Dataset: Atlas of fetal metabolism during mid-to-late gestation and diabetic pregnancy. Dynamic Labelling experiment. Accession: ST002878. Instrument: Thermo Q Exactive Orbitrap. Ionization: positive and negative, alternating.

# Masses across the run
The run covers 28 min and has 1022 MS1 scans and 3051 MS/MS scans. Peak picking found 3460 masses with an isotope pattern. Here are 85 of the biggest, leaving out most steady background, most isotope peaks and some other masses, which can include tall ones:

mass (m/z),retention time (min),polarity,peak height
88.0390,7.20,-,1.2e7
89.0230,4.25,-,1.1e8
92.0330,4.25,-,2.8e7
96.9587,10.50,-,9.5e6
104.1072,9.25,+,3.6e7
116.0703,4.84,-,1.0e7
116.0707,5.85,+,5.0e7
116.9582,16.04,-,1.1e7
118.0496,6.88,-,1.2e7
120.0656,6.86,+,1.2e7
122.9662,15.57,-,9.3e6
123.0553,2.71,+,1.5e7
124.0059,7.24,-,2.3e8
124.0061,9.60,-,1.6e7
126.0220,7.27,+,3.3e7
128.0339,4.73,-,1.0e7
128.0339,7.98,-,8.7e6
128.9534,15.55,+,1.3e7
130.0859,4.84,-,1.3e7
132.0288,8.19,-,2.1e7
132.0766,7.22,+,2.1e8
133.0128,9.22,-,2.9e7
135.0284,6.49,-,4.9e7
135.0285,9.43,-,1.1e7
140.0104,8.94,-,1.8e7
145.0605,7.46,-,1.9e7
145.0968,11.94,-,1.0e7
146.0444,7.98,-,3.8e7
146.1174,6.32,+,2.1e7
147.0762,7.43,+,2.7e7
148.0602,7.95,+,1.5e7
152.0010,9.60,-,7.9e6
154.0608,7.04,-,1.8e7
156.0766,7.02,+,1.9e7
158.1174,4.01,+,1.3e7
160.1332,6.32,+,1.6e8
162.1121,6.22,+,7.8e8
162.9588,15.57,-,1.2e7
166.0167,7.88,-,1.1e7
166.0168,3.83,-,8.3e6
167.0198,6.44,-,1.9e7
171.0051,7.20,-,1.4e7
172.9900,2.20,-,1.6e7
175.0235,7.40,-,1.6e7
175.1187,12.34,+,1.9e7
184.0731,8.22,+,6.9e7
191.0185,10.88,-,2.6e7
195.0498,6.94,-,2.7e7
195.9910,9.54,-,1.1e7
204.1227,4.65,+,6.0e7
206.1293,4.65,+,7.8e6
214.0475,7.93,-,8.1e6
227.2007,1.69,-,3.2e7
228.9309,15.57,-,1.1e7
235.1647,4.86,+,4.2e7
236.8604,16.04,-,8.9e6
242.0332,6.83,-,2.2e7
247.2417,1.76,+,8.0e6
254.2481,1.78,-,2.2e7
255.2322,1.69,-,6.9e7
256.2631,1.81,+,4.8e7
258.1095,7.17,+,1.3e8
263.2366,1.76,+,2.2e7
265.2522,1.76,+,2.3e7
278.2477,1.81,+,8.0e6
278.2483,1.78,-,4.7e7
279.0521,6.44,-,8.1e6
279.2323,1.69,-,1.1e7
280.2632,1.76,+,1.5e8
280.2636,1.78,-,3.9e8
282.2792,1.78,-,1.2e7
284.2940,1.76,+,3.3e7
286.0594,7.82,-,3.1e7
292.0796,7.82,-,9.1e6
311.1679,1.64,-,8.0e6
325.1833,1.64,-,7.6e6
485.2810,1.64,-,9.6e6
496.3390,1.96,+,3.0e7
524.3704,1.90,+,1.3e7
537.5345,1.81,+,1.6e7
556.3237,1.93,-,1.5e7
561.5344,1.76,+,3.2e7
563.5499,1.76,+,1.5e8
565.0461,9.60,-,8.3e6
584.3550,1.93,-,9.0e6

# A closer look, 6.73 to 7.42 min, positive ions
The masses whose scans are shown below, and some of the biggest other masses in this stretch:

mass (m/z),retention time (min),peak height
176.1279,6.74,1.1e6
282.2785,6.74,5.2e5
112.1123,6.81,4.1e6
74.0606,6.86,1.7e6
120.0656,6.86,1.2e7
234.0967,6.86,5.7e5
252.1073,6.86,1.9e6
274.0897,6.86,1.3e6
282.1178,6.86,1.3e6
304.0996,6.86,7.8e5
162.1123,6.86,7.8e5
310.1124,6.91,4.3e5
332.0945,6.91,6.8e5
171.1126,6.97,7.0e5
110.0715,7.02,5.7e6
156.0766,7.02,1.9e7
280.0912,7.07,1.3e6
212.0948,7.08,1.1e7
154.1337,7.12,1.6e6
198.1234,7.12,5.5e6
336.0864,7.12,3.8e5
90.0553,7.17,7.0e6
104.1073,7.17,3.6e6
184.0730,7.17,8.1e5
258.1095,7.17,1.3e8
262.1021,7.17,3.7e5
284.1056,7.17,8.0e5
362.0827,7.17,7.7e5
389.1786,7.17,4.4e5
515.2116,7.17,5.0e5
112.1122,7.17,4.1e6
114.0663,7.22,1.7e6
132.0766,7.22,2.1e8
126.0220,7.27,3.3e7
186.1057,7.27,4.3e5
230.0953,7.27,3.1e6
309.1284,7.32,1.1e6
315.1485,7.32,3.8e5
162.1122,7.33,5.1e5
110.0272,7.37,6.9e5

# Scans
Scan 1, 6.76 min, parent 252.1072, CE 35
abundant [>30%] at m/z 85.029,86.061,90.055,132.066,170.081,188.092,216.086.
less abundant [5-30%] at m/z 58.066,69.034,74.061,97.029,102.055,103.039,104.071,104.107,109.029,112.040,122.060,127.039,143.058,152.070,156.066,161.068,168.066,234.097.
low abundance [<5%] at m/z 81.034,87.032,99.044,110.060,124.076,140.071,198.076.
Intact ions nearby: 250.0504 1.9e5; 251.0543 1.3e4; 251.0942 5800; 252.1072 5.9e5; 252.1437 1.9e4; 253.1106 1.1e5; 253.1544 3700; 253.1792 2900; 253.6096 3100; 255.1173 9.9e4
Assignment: Ion C9H18NO7+, likely [M+H]+ of C9H17NO7; structure open.
Assigned peaks: 234.097 C9H16NO6+ (loss of H2O) | 216.086 C9H14NO5+ (loss of 2 H2O) | 188.092 C8H14NO4+ (loss of CH2O2 + H2O) | 170.081 C8H12NO3+ | 168.066 C8H10NO3+ | 156.066 C7H10NO3+ | 152.070 C8H10NO2+ | 132.066 C5H10NO3+ | 127.039 C6H7O3+ | 124.076 C7H10NO+ | 122.060 C7H8NO+ | 112.040 C5H6NO2+ | 110.060 C6H8NO+ | 109.029 C6H5O2+ | 104.107 C5H14NO+ | 104.071 C4H10NO2+ | 103.039 C4H7O3+ | 102.055 C4H8NO2+ | 99.044 C5H7O2+ | 97.029 C5H5O2+ | 90.055 C3H8NO2+ | 86.061 C4H8NO+ | 85.029 C4H5O2+ | 74.061 C3H8NO+ | 69.034 C4H5O+ | 58.066 C3H8N+
Structure candidates for C9H17NO7 [M+H]+, most likely first: CC(NC(C=O)C(O)C(O)C(O)CO)C(=O)O 10% | N-(1-deoxy-fructopyranos-1-yl)-alanine betaine, CC(NCC1(O)OCC(O)C(O)C1O)C(=O)O 6% | N-(1-Deoxy-1-fructosyl)alanine, CC(NCC1(O)OC(CO)C(O)C1O)C(=O)O 5% | none of these 79%

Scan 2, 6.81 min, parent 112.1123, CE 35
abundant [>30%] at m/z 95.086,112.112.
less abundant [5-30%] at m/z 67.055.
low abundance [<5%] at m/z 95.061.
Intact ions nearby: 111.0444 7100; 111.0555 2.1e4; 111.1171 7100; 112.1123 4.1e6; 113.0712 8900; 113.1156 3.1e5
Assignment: The ion is C7H14N+.
Assigned peaks: 112.112 C7H14N+ (precursor) | 95.086 C7H11+ (loss of NH3) | 67.055 C5H7+ (loss of C2H7N)

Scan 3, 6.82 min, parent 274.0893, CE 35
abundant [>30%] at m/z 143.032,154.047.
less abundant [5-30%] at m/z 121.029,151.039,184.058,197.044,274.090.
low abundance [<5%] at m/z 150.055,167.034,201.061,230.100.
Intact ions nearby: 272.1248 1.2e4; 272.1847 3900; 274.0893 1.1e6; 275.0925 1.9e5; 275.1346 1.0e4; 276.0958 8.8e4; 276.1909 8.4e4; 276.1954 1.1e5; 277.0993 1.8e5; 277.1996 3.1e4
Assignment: Elutes with scan 1, and together they fit one molecule, C9H17NO7, as [M+H]+ there and [M+Na]+ here. [M+Na]+ of C9H17NO7, probably CC(NC(C=O)C(O)C(O)C(O)CO)C(=O)O.
Assigned peaks: 274.090 C9H17NNaO7+ (precursor) | 197.044 C9H9O5+ | 184.058 C6H11NNaO4+ (loss of C3H6O3) | 167.034 C8H7O4+ | 154.047 C5H9NNaO3+ | 151.039 C8H7O3+ | 143.032 C4H8NaO4+ | 121.029 C7H5O2+
Structure candidates for C9H17NO7 [M+Na]+, most likely first: CC(NC(C=O)C(O)C(O)C(O)CO)C(=O)O 77% | CC(NC1C(O)OC(CO)C(O)C1O)C(=O)O (in silico) 3% | none of these 20%

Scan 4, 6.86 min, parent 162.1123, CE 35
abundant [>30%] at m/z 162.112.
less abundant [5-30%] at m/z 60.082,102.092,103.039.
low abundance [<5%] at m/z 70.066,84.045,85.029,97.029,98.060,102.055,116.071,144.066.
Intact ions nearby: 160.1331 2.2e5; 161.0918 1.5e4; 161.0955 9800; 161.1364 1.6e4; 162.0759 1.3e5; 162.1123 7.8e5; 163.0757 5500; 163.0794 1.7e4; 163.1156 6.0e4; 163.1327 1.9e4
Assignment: The ion is C7H16NO3+.
Assigned peaks: 162.112 C7H16NO3+ (precursor) | 116.071 C5H10NO2+ (loss of C2H6O) | 103.039 C4H7O3+ (loss of C3H9N) | 102.092 C5H12NO+ (loss of C2H4O2) | 98.060 C5H8NO+ | 85.029 C4H5O2+ | 84.045 C4H6NO+ | 70.066 C4H8N+ (loss of C3H8O3) | 60.082 C3H10N+

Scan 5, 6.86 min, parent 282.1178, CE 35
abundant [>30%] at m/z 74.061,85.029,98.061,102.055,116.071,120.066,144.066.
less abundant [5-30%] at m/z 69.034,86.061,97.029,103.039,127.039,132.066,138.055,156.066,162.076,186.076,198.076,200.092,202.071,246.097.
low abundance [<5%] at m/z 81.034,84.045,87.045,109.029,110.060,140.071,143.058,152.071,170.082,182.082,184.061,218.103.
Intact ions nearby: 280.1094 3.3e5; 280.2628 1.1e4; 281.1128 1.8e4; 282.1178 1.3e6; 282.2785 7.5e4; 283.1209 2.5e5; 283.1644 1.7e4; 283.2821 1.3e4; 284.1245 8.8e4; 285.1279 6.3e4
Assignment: Ion C10H20NO8+, likely [M+H]+ of C10H19NO8; structure open.
Assigned peaks: 246.097 C10H16NO6+ (loss of 2 H2O) | 202.071 C8H12NO5+ | 200.092 C9H14NO4+ | 198.076 C9H12NO4+ | 186.076 C8H12NO4+ | 182.082 C9H12NO3+ | 162.076 C6H12NO4+ | 156.066 C7H10NO3+ | 144.066 C6H10NO3+ | 140.071 C7H10NO2+ | 138.055 C7H8NO2+ | 132.066 C5H10NO3+ | 127.039 C6H7O3+ | 120.066 C4H10NO3+ | 116.071 C5H10NO2+ | 103.039 C4H7O3+ | 102.055 C4H8NO2+ | 98.061 C5H8NO+ | 97.029 C5H5O2+ | 87.045 C4H7O2+ | 86.061 C4H8NO+ | 85.029 C4H5O2+ | 74.061 C3H8NO+ | 69.034 C4H5O+
Structure candidates for C10H19NO8 [M+H]+, most likely first: CC(O)C(NC1OC(CO)C(O)C(O)C1O)C(=O)O 17% | O-(alpha-mannosyl)-threonine, CC(OC1OC(CO)C(O)C(O)C1O)C(N)C(=O)O 10% | CC(O)C(NC1(CO)OC(CO)C(O)C1O)C(=O)O 5% | none of these 68%

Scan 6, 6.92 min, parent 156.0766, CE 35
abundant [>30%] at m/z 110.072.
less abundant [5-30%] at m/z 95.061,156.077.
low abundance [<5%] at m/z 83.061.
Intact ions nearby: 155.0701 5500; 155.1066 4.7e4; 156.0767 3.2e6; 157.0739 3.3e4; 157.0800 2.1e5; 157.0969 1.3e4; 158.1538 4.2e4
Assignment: [M+H]+ of histidine (C6H9N3O2); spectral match. NC(Cc1cnc[nH]1)C(=O)O. Class: Organic acids and derivatives / Carboxylic acids and derivatives.
Assigned peaks: 156.077 C6H10N3O2+ (precursor) | 110.072 C5H8N3+ histidine immonium | 95.061 C5H7N2+ (loss of CH3NO2) | 83.061 C4H7N2+ from *Cc1cnc[nH]1

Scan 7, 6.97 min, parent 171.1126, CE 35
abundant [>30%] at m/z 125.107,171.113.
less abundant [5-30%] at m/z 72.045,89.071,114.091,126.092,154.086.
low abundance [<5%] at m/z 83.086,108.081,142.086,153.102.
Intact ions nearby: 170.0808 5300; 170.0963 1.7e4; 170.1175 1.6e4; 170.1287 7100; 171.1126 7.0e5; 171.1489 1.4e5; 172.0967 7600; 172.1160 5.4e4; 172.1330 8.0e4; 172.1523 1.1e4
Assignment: The ion is C8H15N2O2+.
Assigned peaks: 171.113 C8H15N2O2+ (precursor) | 154.086 C8H12NO2+ (loss of NH3) | 153.102 C8H13N2O+ (loss of H2O) | 142.086 C7H12NO2+ (loss of CH3N) | 126.092 C7H12NO+ (loss of CH3NO) | 125.107 C7H13N2+ (loss of CH2O2) | 114.091 C6H12NO+ (loss of C2H3NO) | 89.071 C3H9N2O+ (loss of C5H6O) | 83.086 C6H11+ (loss of C2H4N2O2) | 72.045 C3H6NO+ (loss of C5H9NO)

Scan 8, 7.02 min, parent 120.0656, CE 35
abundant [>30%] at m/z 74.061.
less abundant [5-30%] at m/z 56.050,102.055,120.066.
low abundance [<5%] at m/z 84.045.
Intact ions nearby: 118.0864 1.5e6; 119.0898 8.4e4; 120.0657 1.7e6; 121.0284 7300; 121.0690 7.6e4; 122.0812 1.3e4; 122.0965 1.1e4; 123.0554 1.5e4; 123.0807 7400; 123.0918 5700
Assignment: Ion C4H10NO3+, likely [M+H]+ of C4H9NO3; structure open. Class: Carboxylic acids and derivatives.
Assigned peaks: 120.066 C4H10NO3+ (precursor) | 102.055 C4H8NO2+ (loss of H2O) | 74.061 C3H8NO+ (loss of CH2O2) | 56.050 C3H6N+ (loss of CH2O2 + H2O)
Structure candidates for C4H9NO3 [M+H]+, most likely first: threonine, CC(O)C(N)C(=O)O 16% | none of these 84%

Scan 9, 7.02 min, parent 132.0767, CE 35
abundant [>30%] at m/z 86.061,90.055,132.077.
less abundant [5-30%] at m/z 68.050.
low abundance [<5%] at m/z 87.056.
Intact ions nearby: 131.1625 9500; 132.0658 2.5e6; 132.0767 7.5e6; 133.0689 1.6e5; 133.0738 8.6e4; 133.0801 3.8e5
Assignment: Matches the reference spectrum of Creatine. Formula C4H9N3O2, ion [M+H]+, structure CN(CC(=O)O)C(=N)N. Regioisomers cannot be ruled out by MS2. Belongs to Carboxylic acids and derivatives.
Assigned peaks: 132.077 C4H10N3O2+ (precursor) | 90.055 C3H8NO2+ (loss of CH2N2) | 87.056 C3H7N2O+ (loss of CH3NO)

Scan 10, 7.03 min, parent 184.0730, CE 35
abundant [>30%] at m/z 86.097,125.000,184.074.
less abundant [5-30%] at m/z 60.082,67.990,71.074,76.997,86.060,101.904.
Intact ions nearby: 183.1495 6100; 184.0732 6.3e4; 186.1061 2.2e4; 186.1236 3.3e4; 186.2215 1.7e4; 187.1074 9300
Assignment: Best structure, with high confidence: Phosphocholine, C[N+](C)(C)CCOP(=O)([O-])O (C5H15NO4P, [M]+).
Assigned peaks: 184.074 C5H15NO4P+ (precursor) | 125.000 C2H6O4P+ (loss of C3H9N) | 86.097 C5H12N+ (loss of H3PO4) | 86.060 C4H8NO+ | 60.082 C3H10N+ protonated trimethylamine
Structure candidates for C5H14NO4P [M]+, most likely first: Phosphocholine, C[N+](C)(C)CCOP(=O)([O-])O 95% | none of these 5%

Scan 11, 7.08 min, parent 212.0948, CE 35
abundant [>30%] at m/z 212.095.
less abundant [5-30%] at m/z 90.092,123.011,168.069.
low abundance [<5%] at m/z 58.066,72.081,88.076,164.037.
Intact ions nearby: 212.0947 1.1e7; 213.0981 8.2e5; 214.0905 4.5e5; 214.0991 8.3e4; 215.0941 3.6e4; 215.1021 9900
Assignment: The ion is C7H18NO4S+. Class: Organic sulfonic acids and derivatives.
Assigned peaks: 212.095 C7H18NO4S+ (precursor) | 168.069 C5H14NO3S+ (loss of C2H4O) | 164.037 C5H10NO3S+ | 123.011 C3H7O3S+ (loss of C4H11NO) | 90.092 C4H12NO+ | 88.076 C4H10NO+ | 72.081 C4H10N+ | 58.066 C3H8N+

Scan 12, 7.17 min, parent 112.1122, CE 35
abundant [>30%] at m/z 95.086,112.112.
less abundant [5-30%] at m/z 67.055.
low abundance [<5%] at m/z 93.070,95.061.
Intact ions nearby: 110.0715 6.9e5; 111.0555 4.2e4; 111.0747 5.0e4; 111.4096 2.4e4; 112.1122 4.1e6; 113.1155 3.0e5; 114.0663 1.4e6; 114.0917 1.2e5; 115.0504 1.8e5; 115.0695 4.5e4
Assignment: The ion is C7H14N+.
Assigned peaks: 112.112 C7H14N+ (precursor) | 95.086 C7H11+ (loss of NH3) | 67.055 C5H7+ (loss of C2H7N)

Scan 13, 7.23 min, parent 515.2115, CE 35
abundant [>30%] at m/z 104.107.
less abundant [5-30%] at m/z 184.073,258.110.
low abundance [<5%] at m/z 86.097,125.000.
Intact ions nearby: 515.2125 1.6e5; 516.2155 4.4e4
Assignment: The ion is C16H41N2O12P2+. Class: Glycerophospholipids.
Assigned peaks: 258.110 C8H21NO6P+ | 184.073 C5H15NO4P+ | 104.107 C5H14NO+

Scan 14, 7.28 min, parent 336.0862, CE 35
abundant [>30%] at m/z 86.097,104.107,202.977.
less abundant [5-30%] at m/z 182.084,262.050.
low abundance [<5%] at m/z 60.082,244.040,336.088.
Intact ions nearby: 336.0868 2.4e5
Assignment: Fragments with one fitting formula: 104.107 C5H14NO+, 86.097 C5H12N+.

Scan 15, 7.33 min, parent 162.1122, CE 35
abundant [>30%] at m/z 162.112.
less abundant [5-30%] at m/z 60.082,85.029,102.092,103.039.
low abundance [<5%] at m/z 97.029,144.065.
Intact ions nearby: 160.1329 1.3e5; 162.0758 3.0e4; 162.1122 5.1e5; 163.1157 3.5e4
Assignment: The ion is C7H16NO3+.
Assigned peaks: 162.112 C7H16NO3+ (precursor) | 103.039 C4H7O3+ (loss of C3H9N) | 102.092 C5H12NO+ (loss of C2H4O2) | 85.029 C4H5O2+ | 60.082 C3H10N+

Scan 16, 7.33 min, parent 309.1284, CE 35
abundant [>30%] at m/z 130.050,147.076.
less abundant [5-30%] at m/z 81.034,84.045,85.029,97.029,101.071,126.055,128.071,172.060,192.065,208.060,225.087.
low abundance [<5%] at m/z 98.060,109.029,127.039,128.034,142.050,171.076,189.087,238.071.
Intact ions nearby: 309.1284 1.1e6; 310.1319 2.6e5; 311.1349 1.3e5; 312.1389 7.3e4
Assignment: Ion C11H21N2O8+, likely [M+H]+ of C11H20N2O8; structure open. Class: Carboxylic acids and derivatives.
Assigned peaks: 238.071 C11H12NO5+ | 225.087 C10H13N2O4+ | 208.060 C10H10NO4+ | 192.065 C10H10NO3+ | 189.087 C7H13N2O4+ | 172.060 C7H10NO4+ | 171.076 C7H11N2O3+ | 147.076 C5H11N2O3+ | 130.050 C5H8NO3+ | 128.071 C6H10NO2+ | 126.055 C6H8NO2+ | 101.071 C4H9N2O+ | 97.029 C5H5O2+ | 85.029 C4H5O2+ | 84.045 C4H6NO+ | 81.034 C5H5O+
Structure candidates for C11H20N2O8 [M+H]+, most likely first: NC(=O)CCC(NCC1(O)OCC(O)C(O)C1O)C(=O)O 12% | NC(=O)CCC(NCC(=O)C(O)C(O)C(O)CO)C(=O)O 10% | NC(=O)CCC(NC(C=O)C(O)C(O)C(O)CO)C(=O)O (in silico) 9% | NC(=O)CCC(NC1OC(CO)C(O)C(O)C1O)C(=O)O 5% | none of these 64%

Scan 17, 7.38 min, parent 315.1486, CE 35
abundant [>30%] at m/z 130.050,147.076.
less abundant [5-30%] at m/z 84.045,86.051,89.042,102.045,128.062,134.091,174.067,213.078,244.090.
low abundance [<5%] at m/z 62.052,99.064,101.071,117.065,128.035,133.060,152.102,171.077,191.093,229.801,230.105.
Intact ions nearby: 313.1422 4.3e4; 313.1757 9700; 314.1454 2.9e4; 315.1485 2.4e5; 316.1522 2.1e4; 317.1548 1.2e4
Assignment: Fragments with one fitting formula: 147.076 C5H11N2O3+, 130.050 C5H8NO3+, 84.045 C4H6NO+.

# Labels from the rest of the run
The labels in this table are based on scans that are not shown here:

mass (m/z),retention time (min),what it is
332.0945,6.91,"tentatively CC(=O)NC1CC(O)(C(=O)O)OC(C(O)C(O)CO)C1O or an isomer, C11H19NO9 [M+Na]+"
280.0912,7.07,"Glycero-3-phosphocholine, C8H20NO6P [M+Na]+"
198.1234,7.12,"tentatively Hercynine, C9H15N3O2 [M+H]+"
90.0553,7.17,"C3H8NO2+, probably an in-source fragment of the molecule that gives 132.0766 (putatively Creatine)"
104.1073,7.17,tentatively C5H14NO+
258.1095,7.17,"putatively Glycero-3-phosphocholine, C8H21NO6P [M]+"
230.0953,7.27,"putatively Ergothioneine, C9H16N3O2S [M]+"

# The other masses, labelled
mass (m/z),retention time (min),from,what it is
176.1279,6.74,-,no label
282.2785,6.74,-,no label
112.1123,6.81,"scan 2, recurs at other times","C7H14N+ (perhaps background, or a peak's tail)"
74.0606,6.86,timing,probably an in-source fragment of the molecule that gives 120.0656 (C4H9NO3)
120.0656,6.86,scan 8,probably C4H9NO3 [M+H]+
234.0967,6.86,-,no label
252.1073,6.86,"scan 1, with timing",probably [M+H]+ of the molecule that gives 274.0897 (likely CC(NC(C=O)C(O)C(O)C(O)CO)C(=O)O)
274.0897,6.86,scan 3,"likely CC(NC(C=O)C(O)C(O)C(O)CO)C(=O)O, C9H17NO7 [M+Na]+"
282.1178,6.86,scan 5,probably C10H19NO8 [M+H]+
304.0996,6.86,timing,probably [M+Na]+ of the molecule that gives 282.1178 (C10H19NO8)
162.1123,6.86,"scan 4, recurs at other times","C7H16NO3+ (perhaps background, or a peak's tail)"
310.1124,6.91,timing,probably [M+H]+ of the molecule that gives 332.0945 (tentatively CC(=O)NC1CC(O)(C(=O)O)OC(C(O)C(O)CO)C1O or an isomer)
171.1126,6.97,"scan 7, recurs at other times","C8H15N2O2+ (perhaps background, or a peak's tail)"
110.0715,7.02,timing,probably an in-source fragment of the molecule that gives 156.0766 (putatively histidine)
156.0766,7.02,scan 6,"putatively histidine, C6H9N3O2 [M+H]+"
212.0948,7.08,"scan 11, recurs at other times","C7H18NO4S+ (perhaps background, or a peak's tail)"
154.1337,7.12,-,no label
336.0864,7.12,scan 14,no label
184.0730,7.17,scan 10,"Phosphocholine, C5H15NO4P [M]+"
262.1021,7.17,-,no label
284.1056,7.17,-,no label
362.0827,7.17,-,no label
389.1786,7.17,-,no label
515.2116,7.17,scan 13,C16H41N2O12P2+
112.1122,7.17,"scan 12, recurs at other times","C7H14N+ (perhaps background, or a peak's tail)"
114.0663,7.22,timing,probably [M+H-H2O]+ of the molecule that gives 132.0766 (putatively Creatine)
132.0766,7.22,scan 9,"putatively Creatine, C4H9N3O2 [M+H]+"
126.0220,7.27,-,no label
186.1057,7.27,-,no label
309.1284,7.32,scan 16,probably C11H20N2O8 [M+H]+
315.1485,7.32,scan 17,no label
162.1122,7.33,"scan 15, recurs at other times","C7H16NO3+ (perhaps background, or a peak's tail)"
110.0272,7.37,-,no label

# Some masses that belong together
- At 6.86 min, 2 masses probably come from one molecule, likely CC(NC(C=O)C(O)C(O)C(O)CO)C(=O)O (C9H17NO7): 274.0897 [M+Na]+ and 252.1073 [M+H]+.
- At 6.86 min, 2 masses probably come from one molecule, C4H9NO3: 120.0656 [M+H]+ and 74.0606 fragment.
- At 6.86 min, 2 masses probably come from one molecule, C10H19NO8: 282.1178 [M+H]+ and 304.0996 [M+Na]+.
- At 6.91 min, 2 masses probably come from one molecule, tentatively CC(=O)NC1CC(O)(C(=O)O)OC(C(O)C(O)CO)C1O or an isomer (C11H19NO9): 332.0945 [M+Na]+ and 310.1124 [M+H]+.
- At 7.02 min, 2 masses probably come from one molecule, putatively histidine (C6H9N3O2): 156.0766 [M+H]+ and 110.0715 fragment.
- At 7.22 min, 3 masses probably come from one molecule, putatively Creatine (C4H9N3O2): 132.0766 [M+H]+, 114.0663 [M+H-H2O]+ and 90.0553 fragment.